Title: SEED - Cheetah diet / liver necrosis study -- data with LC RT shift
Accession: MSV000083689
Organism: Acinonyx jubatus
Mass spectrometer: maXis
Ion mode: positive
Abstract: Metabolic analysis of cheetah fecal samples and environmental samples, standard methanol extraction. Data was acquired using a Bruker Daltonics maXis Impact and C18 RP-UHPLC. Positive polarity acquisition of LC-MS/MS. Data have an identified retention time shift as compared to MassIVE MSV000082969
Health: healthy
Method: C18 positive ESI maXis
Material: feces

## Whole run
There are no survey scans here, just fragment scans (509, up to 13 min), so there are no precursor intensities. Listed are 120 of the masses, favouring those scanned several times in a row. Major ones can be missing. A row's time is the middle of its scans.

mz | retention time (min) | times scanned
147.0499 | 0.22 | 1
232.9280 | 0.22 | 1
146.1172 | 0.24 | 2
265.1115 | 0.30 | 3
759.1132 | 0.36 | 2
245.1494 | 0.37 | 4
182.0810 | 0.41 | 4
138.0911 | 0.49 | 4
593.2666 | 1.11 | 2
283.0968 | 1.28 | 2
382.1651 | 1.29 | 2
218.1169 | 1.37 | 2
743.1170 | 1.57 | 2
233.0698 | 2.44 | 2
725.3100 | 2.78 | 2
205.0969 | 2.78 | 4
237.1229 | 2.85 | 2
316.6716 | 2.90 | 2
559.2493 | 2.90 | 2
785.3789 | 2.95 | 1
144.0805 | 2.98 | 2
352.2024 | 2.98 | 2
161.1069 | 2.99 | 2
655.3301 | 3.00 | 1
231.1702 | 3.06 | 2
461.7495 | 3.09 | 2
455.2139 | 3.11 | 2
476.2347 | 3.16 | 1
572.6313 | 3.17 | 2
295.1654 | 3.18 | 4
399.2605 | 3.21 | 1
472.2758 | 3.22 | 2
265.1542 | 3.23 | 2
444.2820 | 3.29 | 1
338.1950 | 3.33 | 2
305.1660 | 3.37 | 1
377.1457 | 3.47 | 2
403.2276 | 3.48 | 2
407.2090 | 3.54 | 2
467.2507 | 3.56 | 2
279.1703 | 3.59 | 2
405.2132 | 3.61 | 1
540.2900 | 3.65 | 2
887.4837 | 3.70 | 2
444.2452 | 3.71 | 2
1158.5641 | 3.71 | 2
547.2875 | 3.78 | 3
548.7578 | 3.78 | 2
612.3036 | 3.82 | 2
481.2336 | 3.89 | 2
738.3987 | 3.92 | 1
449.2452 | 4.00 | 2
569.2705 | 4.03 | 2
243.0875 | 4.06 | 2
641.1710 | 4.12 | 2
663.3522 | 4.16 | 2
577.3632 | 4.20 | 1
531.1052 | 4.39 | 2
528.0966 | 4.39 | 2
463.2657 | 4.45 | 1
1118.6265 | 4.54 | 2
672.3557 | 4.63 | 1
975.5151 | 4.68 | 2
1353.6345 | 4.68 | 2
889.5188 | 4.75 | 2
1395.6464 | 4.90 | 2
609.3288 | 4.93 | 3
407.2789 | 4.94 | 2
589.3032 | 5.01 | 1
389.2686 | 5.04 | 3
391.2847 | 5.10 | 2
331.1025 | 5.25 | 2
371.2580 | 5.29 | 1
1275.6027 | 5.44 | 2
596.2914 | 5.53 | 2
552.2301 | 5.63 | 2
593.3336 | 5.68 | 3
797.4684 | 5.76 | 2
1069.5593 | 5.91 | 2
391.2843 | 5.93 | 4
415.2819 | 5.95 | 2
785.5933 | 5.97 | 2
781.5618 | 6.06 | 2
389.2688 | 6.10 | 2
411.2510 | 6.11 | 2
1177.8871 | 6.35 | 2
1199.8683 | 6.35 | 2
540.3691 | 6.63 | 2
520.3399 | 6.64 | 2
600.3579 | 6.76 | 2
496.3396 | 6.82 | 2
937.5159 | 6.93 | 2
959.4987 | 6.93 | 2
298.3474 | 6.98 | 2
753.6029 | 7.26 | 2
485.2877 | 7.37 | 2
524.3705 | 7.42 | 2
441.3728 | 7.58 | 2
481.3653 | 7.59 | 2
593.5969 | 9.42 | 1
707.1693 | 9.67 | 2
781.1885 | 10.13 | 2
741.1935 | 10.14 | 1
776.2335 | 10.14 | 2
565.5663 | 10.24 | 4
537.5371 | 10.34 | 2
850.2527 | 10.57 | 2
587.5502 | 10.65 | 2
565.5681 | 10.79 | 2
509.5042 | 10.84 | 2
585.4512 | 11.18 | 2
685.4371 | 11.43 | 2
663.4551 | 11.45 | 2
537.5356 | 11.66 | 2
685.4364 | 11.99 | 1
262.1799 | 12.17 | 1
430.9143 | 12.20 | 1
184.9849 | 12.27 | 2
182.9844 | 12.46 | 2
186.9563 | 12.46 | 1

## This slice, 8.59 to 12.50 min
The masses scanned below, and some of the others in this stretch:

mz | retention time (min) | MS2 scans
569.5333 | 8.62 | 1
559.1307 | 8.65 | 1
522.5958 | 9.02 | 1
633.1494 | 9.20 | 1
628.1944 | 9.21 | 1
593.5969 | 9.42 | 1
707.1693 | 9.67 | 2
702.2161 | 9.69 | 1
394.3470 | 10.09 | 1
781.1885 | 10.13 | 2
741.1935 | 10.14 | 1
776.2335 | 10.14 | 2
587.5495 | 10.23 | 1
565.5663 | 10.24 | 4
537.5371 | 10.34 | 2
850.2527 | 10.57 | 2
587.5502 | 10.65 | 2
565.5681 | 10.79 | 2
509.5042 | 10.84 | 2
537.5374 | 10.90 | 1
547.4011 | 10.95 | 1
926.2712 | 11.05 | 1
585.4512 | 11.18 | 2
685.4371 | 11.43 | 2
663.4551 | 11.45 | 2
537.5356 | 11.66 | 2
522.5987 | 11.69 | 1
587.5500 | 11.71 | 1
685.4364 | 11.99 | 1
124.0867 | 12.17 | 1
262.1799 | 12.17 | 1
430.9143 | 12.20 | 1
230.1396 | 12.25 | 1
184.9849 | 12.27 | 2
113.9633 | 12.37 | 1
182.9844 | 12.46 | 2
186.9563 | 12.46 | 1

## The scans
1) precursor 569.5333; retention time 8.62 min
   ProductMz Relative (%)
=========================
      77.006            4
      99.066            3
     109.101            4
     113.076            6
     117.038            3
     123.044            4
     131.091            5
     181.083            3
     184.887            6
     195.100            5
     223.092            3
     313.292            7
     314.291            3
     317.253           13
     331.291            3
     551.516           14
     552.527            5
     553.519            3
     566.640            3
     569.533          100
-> Reads as inorganic or metal-containing ion. This scan alone may not settle the call. (p = 0.78)

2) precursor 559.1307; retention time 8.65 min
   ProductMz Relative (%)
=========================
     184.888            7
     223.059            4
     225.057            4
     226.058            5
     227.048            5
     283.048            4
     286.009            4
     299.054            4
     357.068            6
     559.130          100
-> Reads as siloxane background ion. This scan alone may not settle the call. (p = 0.93)

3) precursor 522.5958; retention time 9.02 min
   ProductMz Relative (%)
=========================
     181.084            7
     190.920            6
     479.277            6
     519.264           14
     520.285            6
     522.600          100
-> Tentative composition C36H76N+. This scan alone may not settle the call.

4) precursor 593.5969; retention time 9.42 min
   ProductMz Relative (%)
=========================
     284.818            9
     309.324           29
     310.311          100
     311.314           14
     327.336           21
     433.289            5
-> [M+H]+ of C38H76N2O2; probably CCCCCCCCCCCCCCCCCC(=O)NCCNC(=O)CCCCCCCCCCCCCCCCC or a near isomer. (p = 0.75).
Assigned peaks: 310.311 C20H40NO+; 327.336 C20H43N2O+

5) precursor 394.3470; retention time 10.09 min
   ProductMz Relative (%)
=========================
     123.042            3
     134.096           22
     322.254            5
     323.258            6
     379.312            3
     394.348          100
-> [M+H]+ of C28H43N, probably DODPA, CC(C)(C)CC(C)(C)c1ccc(Nc2ccc(C(C)(C)CC(C)(C)C)cc2)cc1. (p = 0.77).
Assigned peaks: 134.096 C9H12N+; 394.348 C28H44N+ precursor
Ranked candidates for C28H43N [M+H]+: DODPA, CC(C)(C)CC(C)(C)c1ccc(Nc2ccc(C(C)(C)CC(C)(C)C)cc2)cc1 (0.77); CCC(C)CC(C)(C)c1ccc(Nc2ccc(C(C)(C)CC(C)(C)C)cc2)cc1 (0.04); none of these (0.19)

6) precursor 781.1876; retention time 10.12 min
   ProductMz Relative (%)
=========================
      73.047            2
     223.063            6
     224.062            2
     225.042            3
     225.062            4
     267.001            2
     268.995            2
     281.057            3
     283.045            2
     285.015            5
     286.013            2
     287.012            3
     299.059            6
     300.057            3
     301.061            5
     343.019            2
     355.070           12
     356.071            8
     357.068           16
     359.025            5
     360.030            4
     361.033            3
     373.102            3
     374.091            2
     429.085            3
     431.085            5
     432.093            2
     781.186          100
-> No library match. No confident formula.

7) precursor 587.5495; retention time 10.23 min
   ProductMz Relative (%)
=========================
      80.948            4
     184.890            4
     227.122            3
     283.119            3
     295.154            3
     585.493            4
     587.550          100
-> The ion is C36H72N2NaO2+. This ion alone may not settle the call.

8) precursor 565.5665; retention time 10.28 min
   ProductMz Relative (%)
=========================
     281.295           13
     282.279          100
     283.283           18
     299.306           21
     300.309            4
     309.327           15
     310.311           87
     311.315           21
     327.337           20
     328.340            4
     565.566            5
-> [M+H]+ of C36H72N2O2; probably N-[2-(hexadecanoylamino)ethyl]octadecanamide, CCCCCCCCCCCCCCCCCC(=O)NCCNC(=O)CCCCCCCCCCCCCCC or a near isomer. (p = 0.73). Likely class: Fatty Acyls.
Assigned peaks: 281.295 C18H37N2+; 282.279 C18H36NO+; 299.306 C18H39N2O+; 309.327 C20H41N2+; 310.311 C20H40NO+; 327.337 C20H43N2O+; 565.566 C36H73N2O2+ precursor

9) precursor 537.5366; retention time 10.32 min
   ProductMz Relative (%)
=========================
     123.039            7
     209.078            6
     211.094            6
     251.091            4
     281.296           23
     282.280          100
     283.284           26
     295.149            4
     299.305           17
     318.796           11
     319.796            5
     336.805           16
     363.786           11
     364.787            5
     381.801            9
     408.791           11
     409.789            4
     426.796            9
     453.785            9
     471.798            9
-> Tentatively N-[2-(hexadecanoylamino)ethyl]hexadecanamide, CCCCCCCCCCCCCCCC(=O)NCCNC(=O)CCCCCCCCCCCCCCC or a related isomer (C34H68N2O2, [M+H]+). (p = 0.67). Likely class: Fatty Acyls.
Assigned peaks: 282.280 C18H36NO+; 299.305 C18H39N2O+

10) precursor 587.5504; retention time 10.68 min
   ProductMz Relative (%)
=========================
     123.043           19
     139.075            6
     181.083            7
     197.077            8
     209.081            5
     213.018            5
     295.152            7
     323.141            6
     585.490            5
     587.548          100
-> Tentative composition C36H72N2NaO2+. This ion alone may not settle the call.

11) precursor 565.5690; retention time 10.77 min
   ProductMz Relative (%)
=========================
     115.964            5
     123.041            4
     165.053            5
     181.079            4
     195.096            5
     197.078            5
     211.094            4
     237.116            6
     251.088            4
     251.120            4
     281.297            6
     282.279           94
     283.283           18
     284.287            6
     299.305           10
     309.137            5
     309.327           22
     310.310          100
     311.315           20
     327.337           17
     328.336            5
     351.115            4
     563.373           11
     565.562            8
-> Tentative composition C36H73N2O2+. The call may need more than this one scan. (p = 0.70).
Assigned peaks: 282.279 C18H36NO+; 299.305 C18H39N2O+; 309.327 C20H41N2+; 310.310 C20H40NO+; 327.337 C20H43N2O+; 565.562 C36H73N2O2+ precursor
Ranked candidates for C36H72N2O2 [M+H]+: N-[2-(hexadecanoylamino)ethyl]octadecanamide, CCCCCCCCCCCCCCCCCC(=O)NCCNC(=O)CCCCCCCCCCCCCCC (0.10); CCCCCCCCCCCCCCCC(=O)NCCN(CC)C(=O)CCCCCCCCCCCCCCC (in silico) (0.04); none of these (0.86)

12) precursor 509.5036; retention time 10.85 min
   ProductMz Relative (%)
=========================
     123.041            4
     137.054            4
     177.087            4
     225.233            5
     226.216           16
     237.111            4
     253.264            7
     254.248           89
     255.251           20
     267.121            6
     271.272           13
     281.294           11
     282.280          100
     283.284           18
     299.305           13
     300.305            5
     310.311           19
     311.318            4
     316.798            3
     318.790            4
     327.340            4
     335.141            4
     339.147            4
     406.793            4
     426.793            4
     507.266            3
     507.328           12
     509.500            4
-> The ion is C32H65N2O2+. This scan alone may not settle the call.

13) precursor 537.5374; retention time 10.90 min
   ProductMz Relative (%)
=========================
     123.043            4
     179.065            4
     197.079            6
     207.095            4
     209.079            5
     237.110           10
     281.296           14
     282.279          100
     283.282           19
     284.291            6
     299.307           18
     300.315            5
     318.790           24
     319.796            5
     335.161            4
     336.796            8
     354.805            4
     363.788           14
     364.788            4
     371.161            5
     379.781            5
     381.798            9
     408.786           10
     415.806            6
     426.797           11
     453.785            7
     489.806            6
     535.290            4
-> Tentatively N-[2-(hexadecanoylamino)ethyl]hexadecanamide, CCCCCCCCCCCCCCCC(=O)NCCNC(=O)CCCCCCCCCCCCCCC or a related isomer (C34H68N2O2, [M+H]+).

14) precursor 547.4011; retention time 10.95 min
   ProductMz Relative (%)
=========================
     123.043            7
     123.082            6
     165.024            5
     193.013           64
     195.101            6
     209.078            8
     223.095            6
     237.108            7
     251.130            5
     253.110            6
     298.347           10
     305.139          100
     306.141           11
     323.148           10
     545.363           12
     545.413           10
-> Likely formula C33H54O6 ([M+H]+, ion C33H55O6+). (p = 0.94). Likely class: Benzene and substituted derivatives.
Assigned peaks: 123.043 C7H7O2+; 193.013 C9H5O5+; 195.101 C11H15O3+; 305.139 C17H21O5+; 323.148 C17H23O6+
Ranked candidates for C33H54O6 [M+H]+: Tris(2-ethylhexyl)trimellitate, CCCCC(CC)COC(=O)c1ccc(C(=O)OCC(CC)CCCC)c(C(=O)OCC(CC)CCCC)c1 (0.27); trioctyl benzene-1,2,4-tricarboxylate, CCCCCCCCOC(=O)c1ccc(C(=O)OCCCCCCCC)c(C(=O)OCCCCCCCC)c1 (0.19); tris(6-methylheptyl) benzene-1,2,4-tricarboxylate, CC(C)CCCCCOC(=O)c1ccc(C(=O)OCCCCCC(C)C)c(C(=O)OCCCCCC(C)C)c1 (0.05); trioctan-2-yl benzene-1,2,4-tricarboxylate, CCCCCCC(C)OC(=O)c1ccc(C(=O)OC(C)CCCCCC)c(C(=O)OC(C)CCCCCC)c1 (0.04); none of these (0.45)

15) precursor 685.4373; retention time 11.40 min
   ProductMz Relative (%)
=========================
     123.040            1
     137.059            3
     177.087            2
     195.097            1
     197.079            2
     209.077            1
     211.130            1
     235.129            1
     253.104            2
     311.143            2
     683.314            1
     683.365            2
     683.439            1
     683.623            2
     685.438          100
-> Tentative composition C42H63NaO4P+. This ion alone may not settle the call.

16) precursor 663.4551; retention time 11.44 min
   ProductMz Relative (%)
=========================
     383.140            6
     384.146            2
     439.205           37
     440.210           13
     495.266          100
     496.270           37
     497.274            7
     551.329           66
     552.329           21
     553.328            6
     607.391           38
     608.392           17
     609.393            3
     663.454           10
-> Tris(2,4-di-tert-butylphenyl)phosphate, C42H63O4P, [M+H]+, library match (level 2). SMILES CC(C)(C)c1ccc(OP(=O)(Oc2ccc(C(C)(C)C)cc2C(C)(C)C)Oc2ccc(C(C)(C)C)cc2C(C)(C)C)c(C(C)(C)C)c1.
Assigned peaks: 383.140 C22H24O4P+; 495.266 C30H40O4P+; 551.329 C34H48O4P+; 607.391 C38H56O4P+; 663.454 C42H64O4P+ precursor

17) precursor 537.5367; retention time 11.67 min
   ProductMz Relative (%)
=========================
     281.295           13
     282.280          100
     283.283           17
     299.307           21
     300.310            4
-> Tentatively N-[2-(hexadecanoylamino)ethyl]hexadecanamide, CCCCCCCCCCCCCCCC(=O)NCCNC(=O)CCCCCCCCCCCCCCC or a related isomer (C34H68N2O2, [M+H]+). (p = 0.59). Likely class: Fatty Acyls. This scan alone may not settle the call.
Assigned peaks: 281.295 C18H37N2+; 282.280 C18H36NO+

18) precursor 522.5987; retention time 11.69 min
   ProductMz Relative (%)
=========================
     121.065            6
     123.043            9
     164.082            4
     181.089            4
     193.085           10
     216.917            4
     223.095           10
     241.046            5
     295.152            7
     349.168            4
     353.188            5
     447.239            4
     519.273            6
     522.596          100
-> Tentative composition C36H76N+. This scan alone may not settle the call.

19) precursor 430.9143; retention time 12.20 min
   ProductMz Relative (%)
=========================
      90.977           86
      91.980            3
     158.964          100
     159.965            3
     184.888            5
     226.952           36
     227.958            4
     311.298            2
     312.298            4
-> Reads as salt cluster ion. (p = 0.84)

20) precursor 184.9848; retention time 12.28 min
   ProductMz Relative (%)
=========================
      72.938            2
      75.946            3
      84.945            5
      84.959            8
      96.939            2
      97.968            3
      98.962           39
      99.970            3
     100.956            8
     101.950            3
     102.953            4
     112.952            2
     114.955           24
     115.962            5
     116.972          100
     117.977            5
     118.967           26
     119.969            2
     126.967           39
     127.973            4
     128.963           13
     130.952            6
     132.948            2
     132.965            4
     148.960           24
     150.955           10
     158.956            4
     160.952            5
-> Reads as inorganic or metal-containing ion. (p = 0.80)

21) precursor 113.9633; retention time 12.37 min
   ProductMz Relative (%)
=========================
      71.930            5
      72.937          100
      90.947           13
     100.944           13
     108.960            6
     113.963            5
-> Reads as inorganic or metal-containing ion. (p = 0.80)

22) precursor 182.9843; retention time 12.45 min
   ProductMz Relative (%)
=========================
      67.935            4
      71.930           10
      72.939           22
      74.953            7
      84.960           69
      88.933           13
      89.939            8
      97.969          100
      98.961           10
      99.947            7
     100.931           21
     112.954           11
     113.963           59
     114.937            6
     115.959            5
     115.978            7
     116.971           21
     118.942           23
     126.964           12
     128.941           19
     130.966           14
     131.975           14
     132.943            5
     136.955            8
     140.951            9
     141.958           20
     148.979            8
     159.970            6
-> Reads as inorganic or metal-containing ion. (p = 0.80)

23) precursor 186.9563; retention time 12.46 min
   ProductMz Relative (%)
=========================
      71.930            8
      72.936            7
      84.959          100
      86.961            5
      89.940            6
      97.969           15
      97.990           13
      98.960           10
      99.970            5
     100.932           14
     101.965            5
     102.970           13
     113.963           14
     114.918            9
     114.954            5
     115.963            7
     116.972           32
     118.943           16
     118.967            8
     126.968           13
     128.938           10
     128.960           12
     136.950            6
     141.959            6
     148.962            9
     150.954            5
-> Reads as inorganic or metal-containing ion. (p = 0.80)

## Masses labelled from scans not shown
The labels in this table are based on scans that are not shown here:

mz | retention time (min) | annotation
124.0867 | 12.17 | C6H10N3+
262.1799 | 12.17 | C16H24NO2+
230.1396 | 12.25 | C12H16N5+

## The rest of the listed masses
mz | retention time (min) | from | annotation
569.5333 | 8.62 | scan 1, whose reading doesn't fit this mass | unknown
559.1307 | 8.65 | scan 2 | probably a siloxane background ion
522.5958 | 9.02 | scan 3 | tentatively C36H76N+
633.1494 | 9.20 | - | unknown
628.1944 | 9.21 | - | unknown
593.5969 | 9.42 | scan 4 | likely CCCCCCCCCCCCCCCCCC(=O)NCCNC(=O)CCCCCCCCCCCCCCCCC or an isomer, C38H76N2O2 [M+H]+, usually a lab contaminant
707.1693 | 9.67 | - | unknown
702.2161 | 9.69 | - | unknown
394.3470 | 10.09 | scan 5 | likely DODPA, C28H43N [M+H]+, usually a lab contaminant
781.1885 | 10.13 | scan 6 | unknown
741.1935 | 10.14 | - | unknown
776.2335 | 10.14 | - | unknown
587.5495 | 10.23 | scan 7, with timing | probably [M+Na]+ of the molecule that gives 565.5663 (likely N-[2-(hexadecanoylamino)ethyl]octadecanamide or an isomer), usually a lab contaminant
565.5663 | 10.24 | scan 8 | likely N-[2-(hexadecanoylamino)ethyl]octadecanamide or an isomer, C36H72N2O2 [M+H]+, usually a lab contaminant
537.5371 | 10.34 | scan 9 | tentatively N-[2-(hexadecanoylamino)ethyl]hexadecanamide or an isomer, C34H68N2O2 [M+H]+, usually a lab contaminant
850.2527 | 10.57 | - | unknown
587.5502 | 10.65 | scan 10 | tentatively C36H72N2NaO2+
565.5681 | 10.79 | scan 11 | tentatively C36H73N2O2+
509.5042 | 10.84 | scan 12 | probably C32H65N2O2+
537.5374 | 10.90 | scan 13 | tentatively N-[2-(hexadecanoylamino)ethyl]hexadecanamide or an isomer, C34H68N2O2 [M+H]+, usually a lab contaminant
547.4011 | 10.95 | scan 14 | probably C33H54O6 [M+H]+
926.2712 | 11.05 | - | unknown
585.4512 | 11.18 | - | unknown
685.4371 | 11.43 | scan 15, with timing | probably [M+Na]+ of the molecule that gives 663.4551 (putatively Tris(2,4-di-tert-butylphenyl)phosphate), usually a lab contaminant
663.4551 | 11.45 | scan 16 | putatively Tris(2,4-di-tert-butylphenyl)phosphate, C42H63O4P [M+H]+, usually a lab contaminant
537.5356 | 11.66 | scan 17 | tentatively N-[2-(hexadecanoylamino)ethyl]hexadecanamide or an isomer, C34H68N2O2 [M+H]+, usually a lab contaminant
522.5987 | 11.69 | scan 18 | tentatively C36H76N+
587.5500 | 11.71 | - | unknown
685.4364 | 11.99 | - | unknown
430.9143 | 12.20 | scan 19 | probably a salt cluster ion
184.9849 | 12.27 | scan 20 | probably an inorganic or metal-containing ion
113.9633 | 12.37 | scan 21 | probably an inorganic or metal-containing ion
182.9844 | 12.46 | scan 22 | probably an inorganic or metal-containing ion
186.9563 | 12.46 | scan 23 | probably an inorganic or metal-containing ion

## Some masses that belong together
- At 10.24 min, 2 masses probably come from one molecule, likely N-[2-(hexadecanoylamino)ethyl]octadecanamide or an isomer (C36H72N2O2), usually a lab contaminant: 565.5663 [M+H]+ and 587.5495 [M+Na]+.
- At 11.45 min, 2 masses probably come from one molecule, putatively Tris(2,4-di-tert-butylphenyl)phosphate (C42H63O4P), usually a lab contaminant: 663.4551 [M+H]+ and 685.4371 [M+Na]+.